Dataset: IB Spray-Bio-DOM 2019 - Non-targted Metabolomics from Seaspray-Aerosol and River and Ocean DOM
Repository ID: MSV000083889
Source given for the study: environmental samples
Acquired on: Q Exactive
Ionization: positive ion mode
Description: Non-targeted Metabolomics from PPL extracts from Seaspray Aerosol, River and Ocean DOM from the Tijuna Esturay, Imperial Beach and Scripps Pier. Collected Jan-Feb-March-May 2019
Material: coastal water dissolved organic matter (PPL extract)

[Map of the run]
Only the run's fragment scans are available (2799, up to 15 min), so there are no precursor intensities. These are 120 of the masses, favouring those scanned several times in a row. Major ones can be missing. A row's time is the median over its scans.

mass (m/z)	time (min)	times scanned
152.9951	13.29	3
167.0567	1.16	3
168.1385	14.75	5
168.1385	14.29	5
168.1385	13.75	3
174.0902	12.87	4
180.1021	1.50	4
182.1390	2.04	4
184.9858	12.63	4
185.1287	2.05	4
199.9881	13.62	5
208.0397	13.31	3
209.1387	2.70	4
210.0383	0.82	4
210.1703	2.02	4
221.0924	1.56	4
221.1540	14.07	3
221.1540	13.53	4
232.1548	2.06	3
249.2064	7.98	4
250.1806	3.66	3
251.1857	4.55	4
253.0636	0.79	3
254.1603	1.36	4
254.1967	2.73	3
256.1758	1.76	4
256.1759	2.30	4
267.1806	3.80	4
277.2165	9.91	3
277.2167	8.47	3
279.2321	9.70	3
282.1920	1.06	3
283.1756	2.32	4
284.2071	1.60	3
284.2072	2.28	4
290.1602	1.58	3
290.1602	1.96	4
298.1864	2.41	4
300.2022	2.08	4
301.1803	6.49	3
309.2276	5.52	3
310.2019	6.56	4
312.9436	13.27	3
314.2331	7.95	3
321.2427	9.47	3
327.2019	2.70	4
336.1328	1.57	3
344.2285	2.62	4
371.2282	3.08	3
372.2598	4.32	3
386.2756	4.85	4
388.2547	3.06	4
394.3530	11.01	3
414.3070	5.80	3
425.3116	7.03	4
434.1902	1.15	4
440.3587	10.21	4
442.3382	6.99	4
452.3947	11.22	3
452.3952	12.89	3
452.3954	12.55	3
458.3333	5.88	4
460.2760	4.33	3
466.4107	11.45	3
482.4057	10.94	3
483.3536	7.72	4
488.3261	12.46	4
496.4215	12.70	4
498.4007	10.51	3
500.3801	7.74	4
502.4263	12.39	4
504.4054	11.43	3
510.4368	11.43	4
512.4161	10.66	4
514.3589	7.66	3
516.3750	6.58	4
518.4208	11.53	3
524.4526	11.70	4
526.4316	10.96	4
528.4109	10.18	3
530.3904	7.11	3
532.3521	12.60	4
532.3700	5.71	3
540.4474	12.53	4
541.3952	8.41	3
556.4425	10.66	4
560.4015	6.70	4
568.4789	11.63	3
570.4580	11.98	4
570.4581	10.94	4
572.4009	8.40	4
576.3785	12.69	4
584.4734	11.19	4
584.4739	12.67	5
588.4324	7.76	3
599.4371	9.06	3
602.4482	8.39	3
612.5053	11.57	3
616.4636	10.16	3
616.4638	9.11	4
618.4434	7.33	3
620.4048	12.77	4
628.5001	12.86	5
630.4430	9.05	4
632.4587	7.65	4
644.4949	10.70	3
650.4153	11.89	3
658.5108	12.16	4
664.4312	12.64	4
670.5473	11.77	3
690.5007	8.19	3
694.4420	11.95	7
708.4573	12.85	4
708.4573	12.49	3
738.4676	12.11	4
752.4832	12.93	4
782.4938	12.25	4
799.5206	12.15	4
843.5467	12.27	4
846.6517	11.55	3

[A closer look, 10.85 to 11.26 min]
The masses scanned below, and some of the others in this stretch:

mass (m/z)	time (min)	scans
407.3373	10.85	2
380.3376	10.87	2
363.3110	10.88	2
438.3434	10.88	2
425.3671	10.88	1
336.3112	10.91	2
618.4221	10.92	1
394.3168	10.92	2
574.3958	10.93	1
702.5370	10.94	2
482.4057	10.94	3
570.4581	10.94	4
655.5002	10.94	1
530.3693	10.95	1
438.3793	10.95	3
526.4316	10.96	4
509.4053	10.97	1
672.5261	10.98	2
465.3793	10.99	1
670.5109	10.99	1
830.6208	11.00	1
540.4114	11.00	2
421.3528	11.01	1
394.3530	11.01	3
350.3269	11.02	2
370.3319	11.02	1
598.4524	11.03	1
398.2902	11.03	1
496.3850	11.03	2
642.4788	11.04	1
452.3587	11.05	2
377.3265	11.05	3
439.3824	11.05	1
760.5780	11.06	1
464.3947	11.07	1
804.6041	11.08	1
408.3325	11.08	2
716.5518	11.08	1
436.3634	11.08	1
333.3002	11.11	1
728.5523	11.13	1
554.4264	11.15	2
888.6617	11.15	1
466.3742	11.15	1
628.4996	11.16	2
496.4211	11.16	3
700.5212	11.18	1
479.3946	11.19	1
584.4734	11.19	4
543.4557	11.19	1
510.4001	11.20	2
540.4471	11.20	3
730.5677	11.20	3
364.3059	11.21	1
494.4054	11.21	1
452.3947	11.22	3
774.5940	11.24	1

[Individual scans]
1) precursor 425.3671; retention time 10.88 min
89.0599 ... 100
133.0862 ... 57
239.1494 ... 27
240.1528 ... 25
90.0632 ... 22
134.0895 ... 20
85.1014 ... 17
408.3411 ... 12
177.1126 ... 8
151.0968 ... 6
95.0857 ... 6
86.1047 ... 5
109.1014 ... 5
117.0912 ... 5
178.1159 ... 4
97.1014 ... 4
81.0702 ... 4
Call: Tentatively Laureth-5, CCCCCCCCCCCCOCCOCCOCCOCCOCCO or a related isomer (C22H46O6, [M+NH4]+). (p = 0.66) Class: Organooxygen compounds. What was isolated is the M+1 isotope of that ion.

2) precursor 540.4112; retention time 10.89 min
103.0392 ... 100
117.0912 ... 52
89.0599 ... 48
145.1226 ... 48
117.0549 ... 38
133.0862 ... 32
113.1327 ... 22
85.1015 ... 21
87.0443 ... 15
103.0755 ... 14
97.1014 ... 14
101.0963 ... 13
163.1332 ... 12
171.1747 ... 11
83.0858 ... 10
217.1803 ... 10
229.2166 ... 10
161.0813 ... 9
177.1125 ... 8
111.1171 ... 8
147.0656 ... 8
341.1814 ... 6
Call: Tentatively CCCCCCCCCCCCCOCCOCCOCCOCCOCCOCCOCC(=O)O or a related isomer (C27H54O9, [M+NH4]+). (p = 0.50). Class: Carboxylic acids and derivatives.
Structure candidates for C27H54O9 [M+NH4]+, most likely first:
- CCCCCCCCCCCCCOCCOCCOCCOCCOCCOCCOCC(=O)O: 0.26
- other: 0.74
Peak assignments:
- m/z 83.0858 C6H11+
- m/z 85.1015 C6H13+
- m/z 87.0443 C4H7O2+
- m/z 89.0599 C4H9O2+
- m/z 97.1014 C7H13+
- m/z 101.0963 C6H13O+
- m/z 103.0392 C4H7O3+
- m/z 103.0755 C5H11O2+
- m/z 111.1171 C8H15+
- m/z 113.1327 C8H17+
- m/z 117.0549 C5H9O3+
- m/z 117.0912 C6H13O2+
- m/z 145.1226 C8H17O2+
- m/z 147.0656 C6H11O4+
- m/z 161.0813 C7H13O4+
- m/z 163.1332 C8H19O3+
- m/z 171.1747 C11H23O+
- m/z 177.1125 C8H17O4+
- m/z 217.1803 C12H25O3+
- m/z 229.2166 C14H29O2+
- m/z 341.1814 C14H29O9+

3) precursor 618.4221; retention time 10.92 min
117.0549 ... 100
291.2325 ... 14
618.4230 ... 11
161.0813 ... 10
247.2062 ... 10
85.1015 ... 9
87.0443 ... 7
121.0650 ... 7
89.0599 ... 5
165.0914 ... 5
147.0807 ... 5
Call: Tentatively CCCCCCCCCc1ccc(OCCOCCOCCOCCOCCOCCOCCOCC(=O)OC)cc1 or a related isomer (C32H56O10, [M+NH4]+). (p = 0.53). Class: Phenol ethers.
Structure candidates for C32H56O10 [M+NH4]+, most likely first:
- CCCCCCCCCc1ccc(OCCOCCOCCOCCOCCOCCOCCOCC(=O)OC)cc1: 0.35
- CCCCCCCCCc1ccc(OCCOCCOCCOCCOCCOCCOCCOCCC(=O)O)cc1: 0.07
- other: 0.58
Peak assignments:
- m/z 85.1015 C6H13+
- m/z 87.0443 C4H7O2+
- m/z 89.0599 C4H9O2+
- m/z 117.0549 C5H9O3+
- m/z 121.0650 C8H9O+
- m/z 147.0807 C10H11O+
- m/z 161.0813 C7H13O4+
- m/z 165.0914 C10H13O2+
- m/z 247.2062 C17H27O+
- m/z 291.2325 C19H31O2+
- m/z 618.4230 precursor

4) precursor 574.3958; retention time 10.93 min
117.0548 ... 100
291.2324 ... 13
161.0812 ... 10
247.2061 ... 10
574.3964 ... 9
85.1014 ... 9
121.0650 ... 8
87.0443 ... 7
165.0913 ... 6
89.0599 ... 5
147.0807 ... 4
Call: Tentatively CCCCCCCCCc1ccc(OCCOCCOCCOCCOCCOCCOCC(=O)OC)cc1 or a related isomer (C30H52O9, [M+NH4]+). (p = 0.53). Class: Phenol ethers.
Structure candidates for C30H52O9 [M+NH4]+, most likely first:
- CCCCCCCCCc1ccc(OCCOCCOCCOCCOCCOCCOCC(=O)OC)cc1: 0.41
- CCCCCCCCCc1ccc(OCCOCCOCCOCCOCCOCCOCCC(=O)O)cc1: 0.19
- other: 0.40
Peak assignments:
- m/z 85.1014 C6H13+
- m/z 87.0443 C4H7O2+
- m/z 89.0599 C4H9O2+
- m/z 117.0548 C5H9O3+
- m/z 121.0650 C8H9O+
- m/z 147.0807 C10H11O+
- m/z 161.0812 C7H13O4+
- m/z 165.0913 C10H13O2+
- m/z 247.2061 C17H27O+
- m/z 291.2324 C19H31O2+
- m/z 574.3964 precursor

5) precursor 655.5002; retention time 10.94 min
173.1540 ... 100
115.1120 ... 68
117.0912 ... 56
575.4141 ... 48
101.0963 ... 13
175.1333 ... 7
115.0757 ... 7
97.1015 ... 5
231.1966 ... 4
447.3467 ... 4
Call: Ion C34H71O11+, likely [M+H]+ of C34H70O11; structure open. (p = 0.97). Class: Organooxygen compounds.
Structure candidates for C34H70O11 [M+H]+, most likely first:
- CCCCOC(C)COC(C)COC(C)COC(C)COC(C)COC(C)COC(C)COC(C)COC(C)COC(C)CO: 0.11
- other: 0.89
Peak assignments:
- m/z 97.1015 C7H13+
- m/z 101.0963 C6H13O+
- m/z 115.0757 C6H11O2+
- m/z 115.1120 C7H15O+
- m/z 117.0912 C6H13O2+
- m/z 173.1540 C10H21O2+
- m/z 175.1333 C9H19O3+
- m/z 231.1966 C13H27O3+

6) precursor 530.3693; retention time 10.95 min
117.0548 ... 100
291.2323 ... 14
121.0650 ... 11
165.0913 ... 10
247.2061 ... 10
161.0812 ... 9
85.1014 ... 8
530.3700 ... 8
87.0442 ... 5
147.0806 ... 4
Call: Tentatively CCCCCCCCCc1ccc(OCCOCCOCCOCCOCCOCC(=O)OC)cc1 or a related isomer (C28H48O8, [M+NH4]+). (p = 0.52).
Structure candidates for C28H48O8 [M+NH4]+, most likely first:
- CCCCCCCCCc1ccc(OCCOCCOCCOCCOCCOCC(=O)OC)cc1: 0.27
- CCCCCCC(C)(C)c1ccc(OCCOCCOCCOCCOCCOCC(=O)OC)cc1 (in silico): 0.09
- other: 0.64
Peak assignments:
- m/z 85.1014 C6H13+
- m/z 87.0442 C4H7O2+
- m/z 117.0548 C5H9O3+
- m/z 121.0650 C8H9O+
- m/z 147.0806 C10H11O+
- m/z 161.0812 C7H13O4+
- m/z 165.0913 C10H13O2+
- m/z 247.2061 C17H27O+
- m/z 291.2323 C19H31O2+
- m/z 530.3700 precursor

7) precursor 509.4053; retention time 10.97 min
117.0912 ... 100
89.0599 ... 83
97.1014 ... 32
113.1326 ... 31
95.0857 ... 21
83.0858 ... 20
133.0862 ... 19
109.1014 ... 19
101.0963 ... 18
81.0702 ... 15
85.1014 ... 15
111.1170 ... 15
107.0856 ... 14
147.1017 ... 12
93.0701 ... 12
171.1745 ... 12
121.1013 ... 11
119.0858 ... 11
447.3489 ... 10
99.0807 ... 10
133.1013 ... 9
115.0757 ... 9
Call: Ion C27H57O8+, likely [M+H]+ of C27H56O8; structure open. (p = 0.91). Class: Organooxygen compounds. This scan alone may not settle the call.
Structure candidates for C27H56O8 [M+H]+, most likely first:
- CCCCCCCCCCCCCOCCOCCOCCOCCOCCOCCOCCO: 0.12
- CC(C)CCCCCCCCCCOCCOCCOCCOCCOCCOCCOCCO: 0.08
- other: 0.80
Peak assignments:
- m/z 81.0702 C6H9+
- m/z 83.0858 C6H11+
- m/z 85.1014 C6H13+
- m/z 93.0701 C7H9+
- m/z 95.0857 C7H11+
- m/z 97.1014 C7H13+
- m/z 99.0807 C6H11O+
- m/z 101.0963 C6H13O+
- m/z 107.0856 C8H11+
- m/z 109.1014 C8H13+
- m/z 111.1170 C8H15+
- m/z 113.1326 C8H17+
- m/z 115.0757 C6H11O2+
- m/z 117.0912 C6H13O2+
- m/z 119.0858 C9H11+
- m/z 121.1013 C9H13+
- m/z 147.1017 C7H15O3+
- m/z 171.1745 C11H23O+

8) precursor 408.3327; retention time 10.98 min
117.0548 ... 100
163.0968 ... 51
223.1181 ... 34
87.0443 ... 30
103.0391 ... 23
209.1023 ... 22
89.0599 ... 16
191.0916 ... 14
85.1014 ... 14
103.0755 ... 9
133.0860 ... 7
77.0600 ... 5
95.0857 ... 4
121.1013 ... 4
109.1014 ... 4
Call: Tentatively methyl 2-[2-[2-(2-dodecoxyethoxy)ethoxy]ethoxy]acetate, CCCCCCCCCCCCOCCOCCOCCOCC(=O)OC or a related isomer (C21H42O6, [M+NH4]+). (p = 0.51).
Structure candidates for C21H42O6 [M+NH4]+, most likely first:
- methyl 2-[2-[2-(2-dodecoxyethoxy)ethoxy]ethoxy]acetate, CCCCCCCCCCCCOCCOCCOCCOCC(=O)OC: 0.35
- other: 0.65
Peak assignments:
- m/z 77.0600 C3H9O2+
- m/z 85.1014 C6H13+
- m/z 87.0443 C4H7O2+
- m/z 95.0857 C7H11+
- m/z 103.0391 C4H7O3+
- m/z 103.0755 C5H11O2+
- m/z 109.1014 C8H13+
- m/z 117.0548 C5H9O3+
- m/z 121.1013 C9H13+
- m/z 163.0968 C7H15O4+
- m/z 191.0916 C8H15O5+
- m/z 209.1023 C8H17O6+
- m/z 223.1181 C9H19O6+

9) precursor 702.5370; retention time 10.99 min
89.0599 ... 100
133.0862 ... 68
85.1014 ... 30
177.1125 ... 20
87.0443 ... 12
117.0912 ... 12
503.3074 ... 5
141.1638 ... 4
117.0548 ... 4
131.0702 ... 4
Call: Tentatively CCCCCCCCCCCCCOCCOCCOCCOCCOCCOCCOCCOCCOCCOCCOCCO or a related isomer (C35H72O12, [M+NH4]+). (p = 0.51).
Structure candidates for C35H72O12 [M+NH4]+, most likely first:
- CCCCCCCCCCCCCOCCOCCOCCOCCOCCOCCOCCOCCOCCOCCOCCO: 0.45
- CC(C)CCCCCCCCCCOCCOCCOCCOCCOCCOCCOCCOCCOCCOCCOCCO: 0.04
- other: 0.51
Peak assignments:
- m/z 85.1014 C6H13+
- m/z 87.0443 C4H7O2+
- m/z 89.0599 C4H9O2+
- m/z 117.0548 C5H9O3+
- m/z 117.0912 C6H13O2+
- m/z 131.0702 C6H11O3+
- m/z 141.1638 C10H21+
- m/z 177.1125 C8H17O4+
- m/z 503.3074 C22H47O12+

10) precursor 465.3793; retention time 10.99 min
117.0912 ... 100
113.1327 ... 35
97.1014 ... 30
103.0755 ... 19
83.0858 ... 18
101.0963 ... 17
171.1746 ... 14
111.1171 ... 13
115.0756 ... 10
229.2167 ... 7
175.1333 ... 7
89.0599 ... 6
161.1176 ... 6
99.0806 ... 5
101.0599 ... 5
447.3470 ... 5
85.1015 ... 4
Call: Tentative composition C25H53O7+. (p = 0.63).
Peak assignments:
- m/z 83.0858 C6H11+
- m/z 85.1015 C6H13+
- m/z 97.1014 C7H13+
- m/z 99.0806 C6H11O+
- m/z 101.0599 C5H9O2+
- m/z 101.0963 C6H13O+
- m/z 103.0755 C5H11O2+
- m/z 111.1171 C8H15+
- m/z 113.1327 C8H17+
- m/z 115.0756 C6H11O2+
- m/z 117.0912 C6H13O2+
- m/z 161.1176 C8H17O3+
- m/z 171.1746 C11H23O+
- m/z 175.1333 C9H19O3+
- m/z 229.2167 C14H29O2+

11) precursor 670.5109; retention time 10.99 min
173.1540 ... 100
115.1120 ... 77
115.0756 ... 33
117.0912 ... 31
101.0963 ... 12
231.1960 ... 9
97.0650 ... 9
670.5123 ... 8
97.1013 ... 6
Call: Ion C34H72NO11+, likely [M+NH4]+ of C34H68O11; structure open. (p = 0.73).
Peak assignments:
- m/z 97.0650 C6H9O+
- m/z 97.1013 C7H13+
- m/z 101.0963 C6H13O+
- m/z 115.0756 C6H11O2+
- m/z 115.1120 C7H15O+
- m/z 117.0912 C6H13O2+
- m/z 173.1540 C10H21O2+
- m/z 231.1960 C13H27O3+
- m/z 670.5123 precursor

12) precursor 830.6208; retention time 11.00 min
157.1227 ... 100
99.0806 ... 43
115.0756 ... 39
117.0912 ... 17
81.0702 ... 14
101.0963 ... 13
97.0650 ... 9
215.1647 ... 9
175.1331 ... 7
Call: Tentative composition C42H88NO14+. (p = 0.63).
Structure candidates for C42H84O14 [M+NH4]+, most likely first:
- C=CCOCC(C)OCC(C)OCC(C)OCC(C)OCC(C)OCC(C)OCC(C)OCC(C)OCC(C)OCC(C)OCC(C)OCC(C)OCC(C)O (in silico): 0.15
- other: 0.85
Peak assignments:
- m/z 81.0702 C6H9+
- m/z 97.0650 C6H9O+
- m/z 99.0806 C6H11O+
- m/z 101.0963 C6H13O+
- m/z 115.0756 C6H11O2+
- m/z 117.0912 C6H13O2+
- m/z 157.1227 C9H17O2+
- m/z 175.1331 C9H19O3+
- m/z 215.1647 C12H23O3+

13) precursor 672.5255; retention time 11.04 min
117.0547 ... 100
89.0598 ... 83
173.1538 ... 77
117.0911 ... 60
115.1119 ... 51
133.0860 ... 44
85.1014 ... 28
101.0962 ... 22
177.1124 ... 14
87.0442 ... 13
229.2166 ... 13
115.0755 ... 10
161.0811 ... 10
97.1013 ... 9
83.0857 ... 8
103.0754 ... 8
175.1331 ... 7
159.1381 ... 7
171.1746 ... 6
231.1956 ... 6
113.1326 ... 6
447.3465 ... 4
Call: Elutes with scan 5, and together they fit one molecule, C34H70O11, as [M+H]+ there and [M+NH4]+ here. Tentatively CCCCCCCCCCCCCCOCCOCCOCCOCCOCCOCCOCCOCCOCCOCCO or a related isomer (C34H70O11, [M+NH4]+). This scan alone may not settle the call. (p = 0.50).
Structure candidates for C34H70O11 [M+NH4]+, most likely first:
- CCCCCCCCCCCCCCOCCOCCOCCOCCOCCOCCOCCOCCOCCOCCO: 0.31
- CCCCCCCCOCCOCCOCCOCCOCCOCCOCCOCCOCCOCCOCCCCCC: 0.07
- other: 0.62
Peak assignments:
- m/z 83.0857 C6H11+
- m/z 85.1014 C6H13+
- m/z 87.0442 C4H7O2+
- m/z 89.0598 C4H9O2+
- m/z 97.1013 C7H13+
- m/z 101.0962 C6H13O+
- m/z 103.0754 C5H11O2+
- m/z 113.1326 C8H17+
- m/z 115.0755 C6H11O2+
- m/z 115.1119 C7H15O+
- m/z 117.0547 C5H9O3+
- m/z 117.0911 C6H13O2+
- m/z 159.1381 C9H19O2+
- m/z 161.0811 C7H13O4+
- m/z 171.1746 C11H23O+
- m/z 173.1538 C10H21O2+
- m/z 175.1331 C9H19O3+
- m/z 177.1124 C8H17O4+
- m/z 229.2166 C14H29O2+
- m/z 231.1956 C13H27O3+

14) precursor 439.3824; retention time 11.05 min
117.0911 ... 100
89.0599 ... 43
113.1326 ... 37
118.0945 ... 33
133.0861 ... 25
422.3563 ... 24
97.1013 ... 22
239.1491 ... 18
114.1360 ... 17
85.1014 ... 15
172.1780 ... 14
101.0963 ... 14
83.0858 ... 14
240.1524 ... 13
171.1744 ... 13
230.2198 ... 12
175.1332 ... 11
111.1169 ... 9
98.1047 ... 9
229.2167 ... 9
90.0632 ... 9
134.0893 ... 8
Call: Tentatively 2-[2-[2-[2-(2-tridecoxyethoxy)ethoxy]ethoxy]ethoxy]ethanol, CCCCCCCCCCCCCOCCOCCOCCOCCOCCO or a related isomer (C23H48O6, [M+NH4]+). (p = 0.52) Class: Organooxygen compounds. What was isolated is the M+1 isotope of that ion.

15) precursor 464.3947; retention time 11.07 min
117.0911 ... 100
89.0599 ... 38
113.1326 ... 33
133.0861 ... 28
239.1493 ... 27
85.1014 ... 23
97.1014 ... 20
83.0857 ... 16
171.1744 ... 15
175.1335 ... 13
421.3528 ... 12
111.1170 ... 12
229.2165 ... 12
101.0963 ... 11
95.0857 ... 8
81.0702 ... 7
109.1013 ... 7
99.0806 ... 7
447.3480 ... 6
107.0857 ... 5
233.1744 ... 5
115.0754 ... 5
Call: Tentative composition C25H54NO6+. (p = 0.82).
Peak assignments:
- m/z 81.0702 C6H9+
- m/z 83.0857 C6H11+
- m/z 85.1014 C6H13+
- m/z 95.0857 C7H11+
- m/z 97.1014 C7H13+
- m/z 99.0806 C6H11O+
- m/z 101.0963 C6H13O+
- m/z 107.0857 C8H11+
- m/z 109.1013 C8H13+
- m/z 111.1170 C8H15+
- m/z 113.1326 C8H17+
- m/z 115.0754 C6H11O2+
- m/z 117.0911 C6H13O2+
- m/z 171.1744 C11H23O+
- m/z 175.1335 C9H19O3+
- m/z 229.2165 C14H29O2+
- m/z 233.1744 C12H25O4+
- m/z 239.1493 C10H23O6+
- m/z 421.3528 C23H49O6+ (loss of C2H5N)

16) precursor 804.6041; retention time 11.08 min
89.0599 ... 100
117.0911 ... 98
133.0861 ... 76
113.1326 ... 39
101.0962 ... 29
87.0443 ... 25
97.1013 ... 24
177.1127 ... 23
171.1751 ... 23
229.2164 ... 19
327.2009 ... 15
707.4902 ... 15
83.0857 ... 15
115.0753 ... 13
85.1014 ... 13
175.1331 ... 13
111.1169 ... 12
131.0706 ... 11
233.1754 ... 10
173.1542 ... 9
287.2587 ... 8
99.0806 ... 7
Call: Ion C40H86NO14+, likely [M+NH4]+ of C40H82O14; structure open. (p = 0.83). Class: Organooxygen compounds.
Structure candidates for C40H82O14 [M+NH4]+, most likely first:
- CCCCCCCCOCC(C)OCC(C)OCC(C)OCC(C)OCC(C)OCC(C)OCCOCCOCCOCCOCCOCCOCCO (in silico): 0.21
- other: 0.79
Peak assignments:
- m/z 83.0857 C6H11+
- m/z 85.1014 C6H13+
- m/z 87.0443 C4H7O2+
- m/z 89.0599 C4H9O2+
- m/z 97.1013 C7H13+
- m/z 99.0806 C6H11O+
- m/z 101.0962 C6H13O+
- m/z 111.1169 C8H15+
- m/z 113.1326 C8H17+
- m/z 115.0753 C6H11O2+
- m/z 117.0911 C6H13O2+
- m/z 131.0706 C6H11O3+
- m/z 171.1751 C11H23O+
- m/z 173.1542 C10H21O2+
- m/z 175.1331 C9H19O3+
- m/z 177.1127 C8H17O4+
- m/z 229.2164 C14H29O2+
- m/z 233.1754 C12H25O4+
- m/z 287.2587 C17H35O3+
- m/z 327.2009 C14H31O8+

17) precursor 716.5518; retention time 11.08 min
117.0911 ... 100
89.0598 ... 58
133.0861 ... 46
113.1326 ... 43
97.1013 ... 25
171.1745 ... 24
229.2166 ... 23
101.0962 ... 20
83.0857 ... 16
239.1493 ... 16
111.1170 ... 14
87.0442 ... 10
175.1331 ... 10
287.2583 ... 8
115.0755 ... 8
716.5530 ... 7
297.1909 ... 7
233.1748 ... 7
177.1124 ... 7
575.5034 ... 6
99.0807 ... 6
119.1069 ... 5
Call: Ion C36H78NO12+, likely [M+NH4]+ of C36H74O12; structure open. (p = 0.87). Class: Organooxygen compounds.
Structure candidates for C36H74O12 [M+NH4]+, most likely first:
- CCCCCCCCOCC(C)OCC(C)OCC(C)OCC(C)OCC(C)OCC(C)OCCOCCOCCOCCOCCO (in silico): 0.19
- other: 0.81
Peak assignments:
- m/z 83.0857 C6H11+
- m/z 87.0442 C4H7O2+
- m/z 89.0598 C4H9O2+
- m/z 97.1013 C7H13+
- m/z 99.0807 C6H11O+
- m/z 101.0962 C6H13O+
- m/z 111.1170 C8H15+
- m/z 113.1326 C8H17+
- m/z 115.0755 C6H11O2+
- m/z 117.0911 C6H13O2+
- m/z 119.1069 C6H15O2+
- m/z 171.1745 C11H23O+
- m/z 175.1331 C9H19O3+
- m/z 177.1124 C8H17O4+
- m/z 229.2166 C14H29O2+
- m/z 233.1748 C12H25O4+
- m/z 239.1493 C10H23O6+
- m/z 287.2583 C17H35O3+
- m/z 297.1909 C13H29O7+
- m/z 716.5530 precursor

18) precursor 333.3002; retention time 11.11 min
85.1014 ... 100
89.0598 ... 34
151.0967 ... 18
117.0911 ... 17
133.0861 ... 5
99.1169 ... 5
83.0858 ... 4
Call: Ion C19H41O4+, likely [M+H]+ of C19H40O4; structure open. (p = 0.99). Class: Organooxygen compounds.
Structure candidates for C19H40O4 [M+H]+, most likely first:
- 1-[1-(1-decoxypropan-2-yloxy)propan-2-yloxy]propan-2-ol, CCCCCCCCCCOCC(C)OCC(C)OCC(C)O: 0.26
- 2-[2-(2-tridecoxyethoxy)ethoxy]ethanol, CCCCCCCCCCCCCOCCOCCOCCO: 0.11
- CC(CO)OCC(C)OCC(C)OC(C)(C)C(C)CC(C)(C)C: 0.03
- other: 0.60
Peak assignments:
- m/z 83.0858 C6H11+
- m/z 85.1014 C6H13+
- m/z 99.1169 C7H15+
- m/z 117.0911 C6H13O2+
- m/z 151.0967 C6H15O4+

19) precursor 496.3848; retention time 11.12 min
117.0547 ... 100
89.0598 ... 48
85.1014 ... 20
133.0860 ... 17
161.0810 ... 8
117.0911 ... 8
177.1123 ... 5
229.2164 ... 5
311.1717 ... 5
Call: [M+NH4]+ of C25H50O8; probably CCCCCCCCCCCCOCCOCCOCCOCCOCCOCC(=O)OC or a near isomer. (p = 0.74). Class: Carboxylic acids and derivatives.
Peak assignments:
- m/z 85.1014 C6H13+
- m/z 89.0598 C4H9O2+
- m/z 117.0547 C5H9O3+
- m/z 117.0911 C6H13O2+
- m/z 161.0810 C7H13O4+
- m/z 177.1123 C8H17O4+
- m/z 229.2164 C14H29O2+

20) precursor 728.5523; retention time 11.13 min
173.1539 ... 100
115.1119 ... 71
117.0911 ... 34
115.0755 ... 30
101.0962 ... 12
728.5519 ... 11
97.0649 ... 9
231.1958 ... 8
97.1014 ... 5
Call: Tentative composition C37H78NO12+. This ion alone may not settle the call. (p = 0.70).
Peak assignments:
- m/z 97.0649 C6H9O+
- m/z 97.1014 C7H13+
- m/z 101.0962 C6H13O+
- m/z 115.0755 C6H11O2+
- m/z 115.1119 C7H15O+
- m/z 117.0911 C6H13O2+
- m/z 173.1539 C10H21O2+
- m/z 231.1958 C13H27O3+
- m/z 728.5519 precursor

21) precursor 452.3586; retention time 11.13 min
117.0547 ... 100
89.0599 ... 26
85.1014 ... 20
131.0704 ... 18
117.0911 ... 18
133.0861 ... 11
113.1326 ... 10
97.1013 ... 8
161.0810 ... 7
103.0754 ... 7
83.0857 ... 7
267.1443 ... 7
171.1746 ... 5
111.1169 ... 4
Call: Ion C23H50NO7+, likely [M+NH4]+ of C23H46O7; structure open. (p = 0.83). Class: Carboxylic acids and derivatives.
Structure candidates for C23H46O7 [M+NH4]+, most likely first:
- CCCCCCCCCCCCOCCOCCOCCOCCOCC(=O)OC: 0.09
- CCCCCCCCCCOCCOCCOCCOCCOCCC(=O)OCC: 0.06
- CCCCCCCCCCCCOCCOCCOCCOCCOCCC(=O)O: 0.04
- other: 0.81
Peak assignments:
- m/z 83.0857 C6H11+
- m/z 85.1014 C6H13+
- m/z 89.0599 C4H9O2+
- m/z 97.1013 C7H13+
- m/z 103.0754 C5H11O2+
- m/z 111.1169 C8H15+
- m/z 113.1326 C8H17+
- m/z 117.0547 C5H9O3+
- m/z 117.0911 C6H13O2+
- m/z 131.0704 C6H11O3+
- m/z 161.0810 C7H13O4+
- m/z 171.1746 C11H23O+
- m/z 267.1443 C11H23O7+

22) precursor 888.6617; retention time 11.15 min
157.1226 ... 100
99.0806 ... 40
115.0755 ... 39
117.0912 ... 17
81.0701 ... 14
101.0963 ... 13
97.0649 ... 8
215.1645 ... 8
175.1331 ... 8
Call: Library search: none. No formula scored well. Small ions: 157.1226 C9H17O2+, 117.0912 C6H13O2+, 115.0755 C6H11O2+, 101.0963 C6H13O+, 99.0806 C6H11O+, 97.0649 C6H9O+, 81.0701 C6H9+.

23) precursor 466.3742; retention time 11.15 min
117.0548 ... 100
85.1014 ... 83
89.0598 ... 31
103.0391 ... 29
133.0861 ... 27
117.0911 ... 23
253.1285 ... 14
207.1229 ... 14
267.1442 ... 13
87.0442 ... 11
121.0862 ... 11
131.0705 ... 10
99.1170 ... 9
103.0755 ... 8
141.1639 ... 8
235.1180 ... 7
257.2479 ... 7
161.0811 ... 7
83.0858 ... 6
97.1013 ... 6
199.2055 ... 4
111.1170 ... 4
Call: Tentatively CCCCCCCCCCCCCOCCOCCOCCOCCOCC(=O)OC or a related isomer (C24H48O7, [M+NH4]+). (p = 0.50).
Structure candidates for C24H48O7 [M+NH4]+, most likely first:
- CCCCCCCCCCCCCOCCOCCOCCOCCOCC(=O)OC: 0.33
- other: 0.67
Peak assignments:
- m/z 83.0858 C6H11+
- m/z 85.1014 C6H13+
- m/z 87.0442 C4H7O2+
- m/z 97.1013 C7H13+
- m/z 99.1170 C7H15+
- m/z 103.0391 C4H7O3+
- m/z 103.0755 C5H11O2+
- m/z 111.1170 C8H15+
- m/z 117.0548 C5H9O3+
- m/z 117.0911 C6H13O2+
- m/z 121.0862 C5H13O3+
- m/z 131.0705 C6H11O3+
- m/z 141.1639 C10H21+
- m/z 161.0811 C7H13O4+
- m/z 199.2055 C13H27O+
- m/z 207.1229 C9H19O5+
- m/z 235.1180 C10H19O6+
- m/z 253.1285 C10H21O7+
- m/z 257.2479 C16H33O2+
- m/z 267.1442 C11H23O7+

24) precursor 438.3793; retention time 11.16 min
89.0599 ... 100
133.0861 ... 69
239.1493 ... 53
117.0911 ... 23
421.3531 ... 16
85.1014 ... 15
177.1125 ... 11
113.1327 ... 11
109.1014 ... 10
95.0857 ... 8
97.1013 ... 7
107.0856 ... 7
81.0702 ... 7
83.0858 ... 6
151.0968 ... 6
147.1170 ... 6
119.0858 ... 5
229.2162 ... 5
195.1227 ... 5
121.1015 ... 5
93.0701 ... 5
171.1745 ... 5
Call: Ion C23H52NO6+, likely [M+NH4]+ of C23H48O6; structure open. (p = 0.82). Class: Organooxygen compounds.
Structure candidates for C23H48O6 [M+NH4]+, most likely first:
- 2-[2-[2-[2-(2-tridecoxyethoxy)ethoxy]ethoxy]ethoxy]ethanol, CCCCCCCCCCCCCOCCOCCOCCOCCOCCO: 0.38
- other: 0.62
Peak assignments:
- m/z 81.0702 C6H9+
- m/z 83.0858 C6H11+
- m/z 85.1014 C6H13+
- m/z 93.0701 C7H9+
- m/z 95.0857 C7H11+
- m/z 97.1013 C7H13+
- m/z 107.0856 C8H11+
- m/z 109.1014 C8H13+
- m/z 113.1327 C8H17+
- m/z 117.0911 C6H13O2+
- m/z 119.0858 C9H11+
- m/z 121.1015 C9H13+
- m/z 147.1170 C11H15+
- m/z 151.0968 C6H15O4+
- m/z 171.1745 C11H23O+
- m/z 195.1227 C8H19O5+
- m/z 229.2162 C14H29O2+
- m/z 239.1493 C10H23O6+
- m/z 421.3531 C23H49O6+ (loss of NH3)

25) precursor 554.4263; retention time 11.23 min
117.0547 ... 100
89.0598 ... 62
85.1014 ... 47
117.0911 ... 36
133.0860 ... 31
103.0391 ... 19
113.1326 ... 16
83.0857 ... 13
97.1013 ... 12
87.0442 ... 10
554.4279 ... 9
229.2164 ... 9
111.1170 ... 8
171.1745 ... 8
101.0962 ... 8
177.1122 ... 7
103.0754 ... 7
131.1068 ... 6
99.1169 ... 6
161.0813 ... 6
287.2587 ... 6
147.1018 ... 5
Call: Ion C28H60NO9+, likely [M+NH4]+ of C28H56O9; structure open. (p = 0.97).
Peak assignments:
- m/z 83.0857 C6H11+
- m/z 85.1014 C6H13+
- m/z 87.0442 C4H7O2+
- m/z 89.0598 C4H9O2+
- m/z 97.1013 C7H13+
- m/z 99.1169 C7H15+
- m/z 101.0962 C6H13O+
- m/z 103.0391 C4H7O3+
- m/z 103.0754 C5H11O2+
- m/z 111.1170 C8H15+
- m/z 113.1326 C8H17+
- m/z 117.0547 C5H9O3+
- m/z 117.0911 C6H13O2+
- m/z 131.1068 C7H15O2+
- m/z 147.1018 C7H15O3+
- m/z 161.0813 C7H13O4+
- m/z 171.1745 C11H23O+
- m/z 177.1122 C8H17O4+
- m/z 229.2164 C14H29O2+
- m/z 287.2587 C17H35O3+
- m/z 554.4279 precursor

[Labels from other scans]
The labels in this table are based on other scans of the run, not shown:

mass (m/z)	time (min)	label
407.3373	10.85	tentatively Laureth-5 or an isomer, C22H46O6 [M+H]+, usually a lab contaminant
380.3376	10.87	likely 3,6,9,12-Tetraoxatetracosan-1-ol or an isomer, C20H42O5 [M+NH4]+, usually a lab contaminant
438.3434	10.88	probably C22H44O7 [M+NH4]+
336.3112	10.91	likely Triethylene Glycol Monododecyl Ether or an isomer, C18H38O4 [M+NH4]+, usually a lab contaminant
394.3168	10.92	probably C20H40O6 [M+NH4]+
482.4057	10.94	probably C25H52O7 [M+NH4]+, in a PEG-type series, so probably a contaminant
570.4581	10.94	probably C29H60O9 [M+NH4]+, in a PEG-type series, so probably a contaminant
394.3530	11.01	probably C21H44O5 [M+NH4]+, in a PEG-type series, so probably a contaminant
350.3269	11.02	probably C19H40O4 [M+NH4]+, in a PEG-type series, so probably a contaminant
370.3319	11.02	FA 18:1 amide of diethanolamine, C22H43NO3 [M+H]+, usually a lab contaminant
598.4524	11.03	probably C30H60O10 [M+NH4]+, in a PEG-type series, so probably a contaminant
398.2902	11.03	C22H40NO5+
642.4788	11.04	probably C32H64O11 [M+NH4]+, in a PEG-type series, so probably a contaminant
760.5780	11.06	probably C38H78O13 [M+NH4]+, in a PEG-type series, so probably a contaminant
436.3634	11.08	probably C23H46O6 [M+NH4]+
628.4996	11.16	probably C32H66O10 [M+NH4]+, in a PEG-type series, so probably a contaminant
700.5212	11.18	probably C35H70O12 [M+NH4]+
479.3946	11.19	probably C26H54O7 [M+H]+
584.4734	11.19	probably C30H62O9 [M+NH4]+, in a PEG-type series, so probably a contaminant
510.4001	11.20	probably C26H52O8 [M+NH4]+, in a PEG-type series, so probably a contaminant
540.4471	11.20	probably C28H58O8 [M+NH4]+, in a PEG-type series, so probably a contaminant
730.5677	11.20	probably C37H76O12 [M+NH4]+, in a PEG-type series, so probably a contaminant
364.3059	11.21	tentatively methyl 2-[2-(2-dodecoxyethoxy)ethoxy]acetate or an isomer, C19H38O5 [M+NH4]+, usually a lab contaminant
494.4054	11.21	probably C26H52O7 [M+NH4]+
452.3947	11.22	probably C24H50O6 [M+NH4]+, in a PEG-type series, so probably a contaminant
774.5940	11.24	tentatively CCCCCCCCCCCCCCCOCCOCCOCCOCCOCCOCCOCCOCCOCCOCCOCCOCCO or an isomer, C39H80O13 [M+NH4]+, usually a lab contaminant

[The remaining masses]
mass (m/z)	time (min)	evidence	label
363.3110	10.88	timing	probably [M+H]+ of the molecule that gives 380.3376 (likely 3,6,9,12-Tetraoxatetracosan-1-ol or an isomer), usually a lab contaminant
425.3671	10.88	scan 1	perhaps an isotope peak of C22H50NO6+
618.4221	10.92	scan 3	tentatively CCCCCCCCCc1ccc(OCCOCCOCCOCCOCCOCCOCCOCC(=O)OC)cc1 or an isomer, C32H56O10 [M+NH4]+, usually a lab contaminant
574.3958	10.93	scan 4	tentatively CCCCCCCCCc1ccc(OCCOCCOCCOCCOCCOCCOCC(=O)OC)cc1 or an isomer, C30H52O9 [M+NH4]+, usually a lab contaminant
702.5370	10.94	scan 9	tentatively CCCCCCCCCCCCCOCCOCCOCCOCCOCCOCCOCCOCCOCCOCCOCCO or an isomer, C35H72O12 [M+NH4]+, usually a lab contaminant
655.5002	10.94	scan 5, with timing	probably [M+H]+ of the molecule that gives 672.5261 (C34H70O11), usually a lab contaminant
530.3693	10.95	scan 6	tentatively CCCCCCCCCc1ccc(OCCOCCOCCOCCOCCOCC(=O)OC)cc1 or an isomer, C28H48O8 [M+NH4]+, usually a lab contaminant
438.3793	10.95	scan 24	probably C23H48O6 [M+NH4]+, in a PEG-type series, so probably a contaminant
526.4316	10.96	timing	probably [M+NH4]+ of the molecule that gives 509.4053 (C27H56O8), in a PEG-type series, so probably a contaminant
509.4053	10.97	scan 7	probably C27H56O8 [M+H]+, in a PEG-type series, so probably a contaminant
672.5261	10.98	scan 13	tentatively CCCCCCCCCCCCCCOCCOCCOCCOCCOCCOCCOCCOCCOCCOCCO or an isomer, C34H70O11 [M+NH4]+, usually a lab contaminant
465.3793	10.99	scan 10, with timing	probably [M+H]+ of the molecule that gives 482.4057 (C25H52O7), in a PEG-type series, so probably a contaminant
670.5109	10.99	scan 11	probably C34H68O11 [M+NH4]+
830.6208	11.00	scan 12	tentatively C42H88NO14+
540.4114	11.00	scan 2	tentatively CCCCCCCCCCCCCOCCOCCOCCOCCOCCOCCOCC(=O)O or an isomer, C27H54O9 [M+NH4]+, usually a lab contaminant
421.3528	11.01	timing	probably [M+H]+ of the molecule that gives 438.3793 (C23H48O6), in a PEG-type series, so probably a contaminant
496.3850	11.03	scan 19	likely CCCCCCCCCCCCOCCOCCOCCOCCOCCOCC(=O)OC or an isomer, C25H50O8 [M+NH4]+, usually a lab contaminant
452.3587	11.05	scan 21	probably C23H46O7 [M+NH4]+, in a PEG-type series, so probably a contaminant
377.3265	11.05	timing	probably [M+H]+ of the molecule that gives 394.3530 (C21H44O5), in a PEG-type series, so probably a contaminant
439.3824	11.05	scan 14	perhaps an isotope peak of C23H52NO6+
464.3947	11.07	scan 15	tentatively C25H54NO6+
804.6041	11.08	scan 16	probably C40H82O14 [M+NH4]+, in a PEG-type series, so probably a contaminant
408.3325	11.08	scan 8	tentatively methyl 2-[2-[2-(2-dodecoxyethoxy)ethoxy]ethoxy]acetate or an isomer, C21H42O6 [M+NH4]+, usually a lab contaminant
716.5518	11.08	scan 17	probably C36H74O12 [M+NH4]+, in a PEG-type series, so probably a contaminant
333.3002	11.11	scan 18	probably C19H40O4 [M+H]+, in a PEG-type series, so probably a contaminant
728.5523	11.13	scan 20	tentatively C37H78NO12+
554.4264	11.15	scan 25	probably C28H56O9 [M+NH4]+, in a PEG-type series, so probably a contaminant
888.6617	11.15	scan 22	not assigned
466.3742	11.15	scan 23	tentatively CCCCCCCCCCCCCOCCOCCOCCOCCOCC(=O)OC or an isomer, C24H48O7 [M+NH4]+, usually a lab contaminant
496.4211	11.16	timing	probably [M+NH4]+ of the molecule that gives 479.3946 (C26H54O7)
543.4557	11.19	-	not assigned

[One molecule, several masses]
- At 10.87 min, 2 masses probably come from one molecule, likely 3,6,9,12-Tetraoxatetracosan-1-ol or an isomer (C20H42O5), usually a lab contaminant: 380.3376 [M+NH4]+ and 363.3110 [M+H]+.
- At 10.94 min, 2 masses probably come from one molecule, C25H52O7, in a PEG-type series, so probably a contaminant: 482.4057 [M+NH4]+ and 465.3793 [M+H]+.
- At 10.95 min, 2 masses probably come from one molecule, C23H48O6, in a PEG-type series, so probably a contaminant: 438.3793 [M+NH4]+ and 421.3528 [M+H]+.
- At 10.97 min, 2 masses probably come from one molecule, C27H56O8, in a PEG-type series, so probably a contaminant: 509.4053 [M+H]+ and 526.4316 [M+NH4]+.
- At 10.98 min, 2 masses probably come from one molecule, tentatively CCCCCCCCCCCCCCOCCOCCOCCOCCOCCOCCOCCOCCOCCOCCO or an isomer (C34H70O11), usually a lab contaminant: 672.5261 [M+NH4]+ and 655.5002 [M+H]+.
- At 11.01 min, 2 masses probably come from one molecule, C21H44O5, in a PEG-type series, so probably a contaminant: 394.3530 [M+NH4]+ and 377.3265 [M+H]+.
- At 11.19 min, 2 masses probably come from one molecule, C26H54O7: 479.3946 [M+H]+ and 496.4211 [M+NH4]+.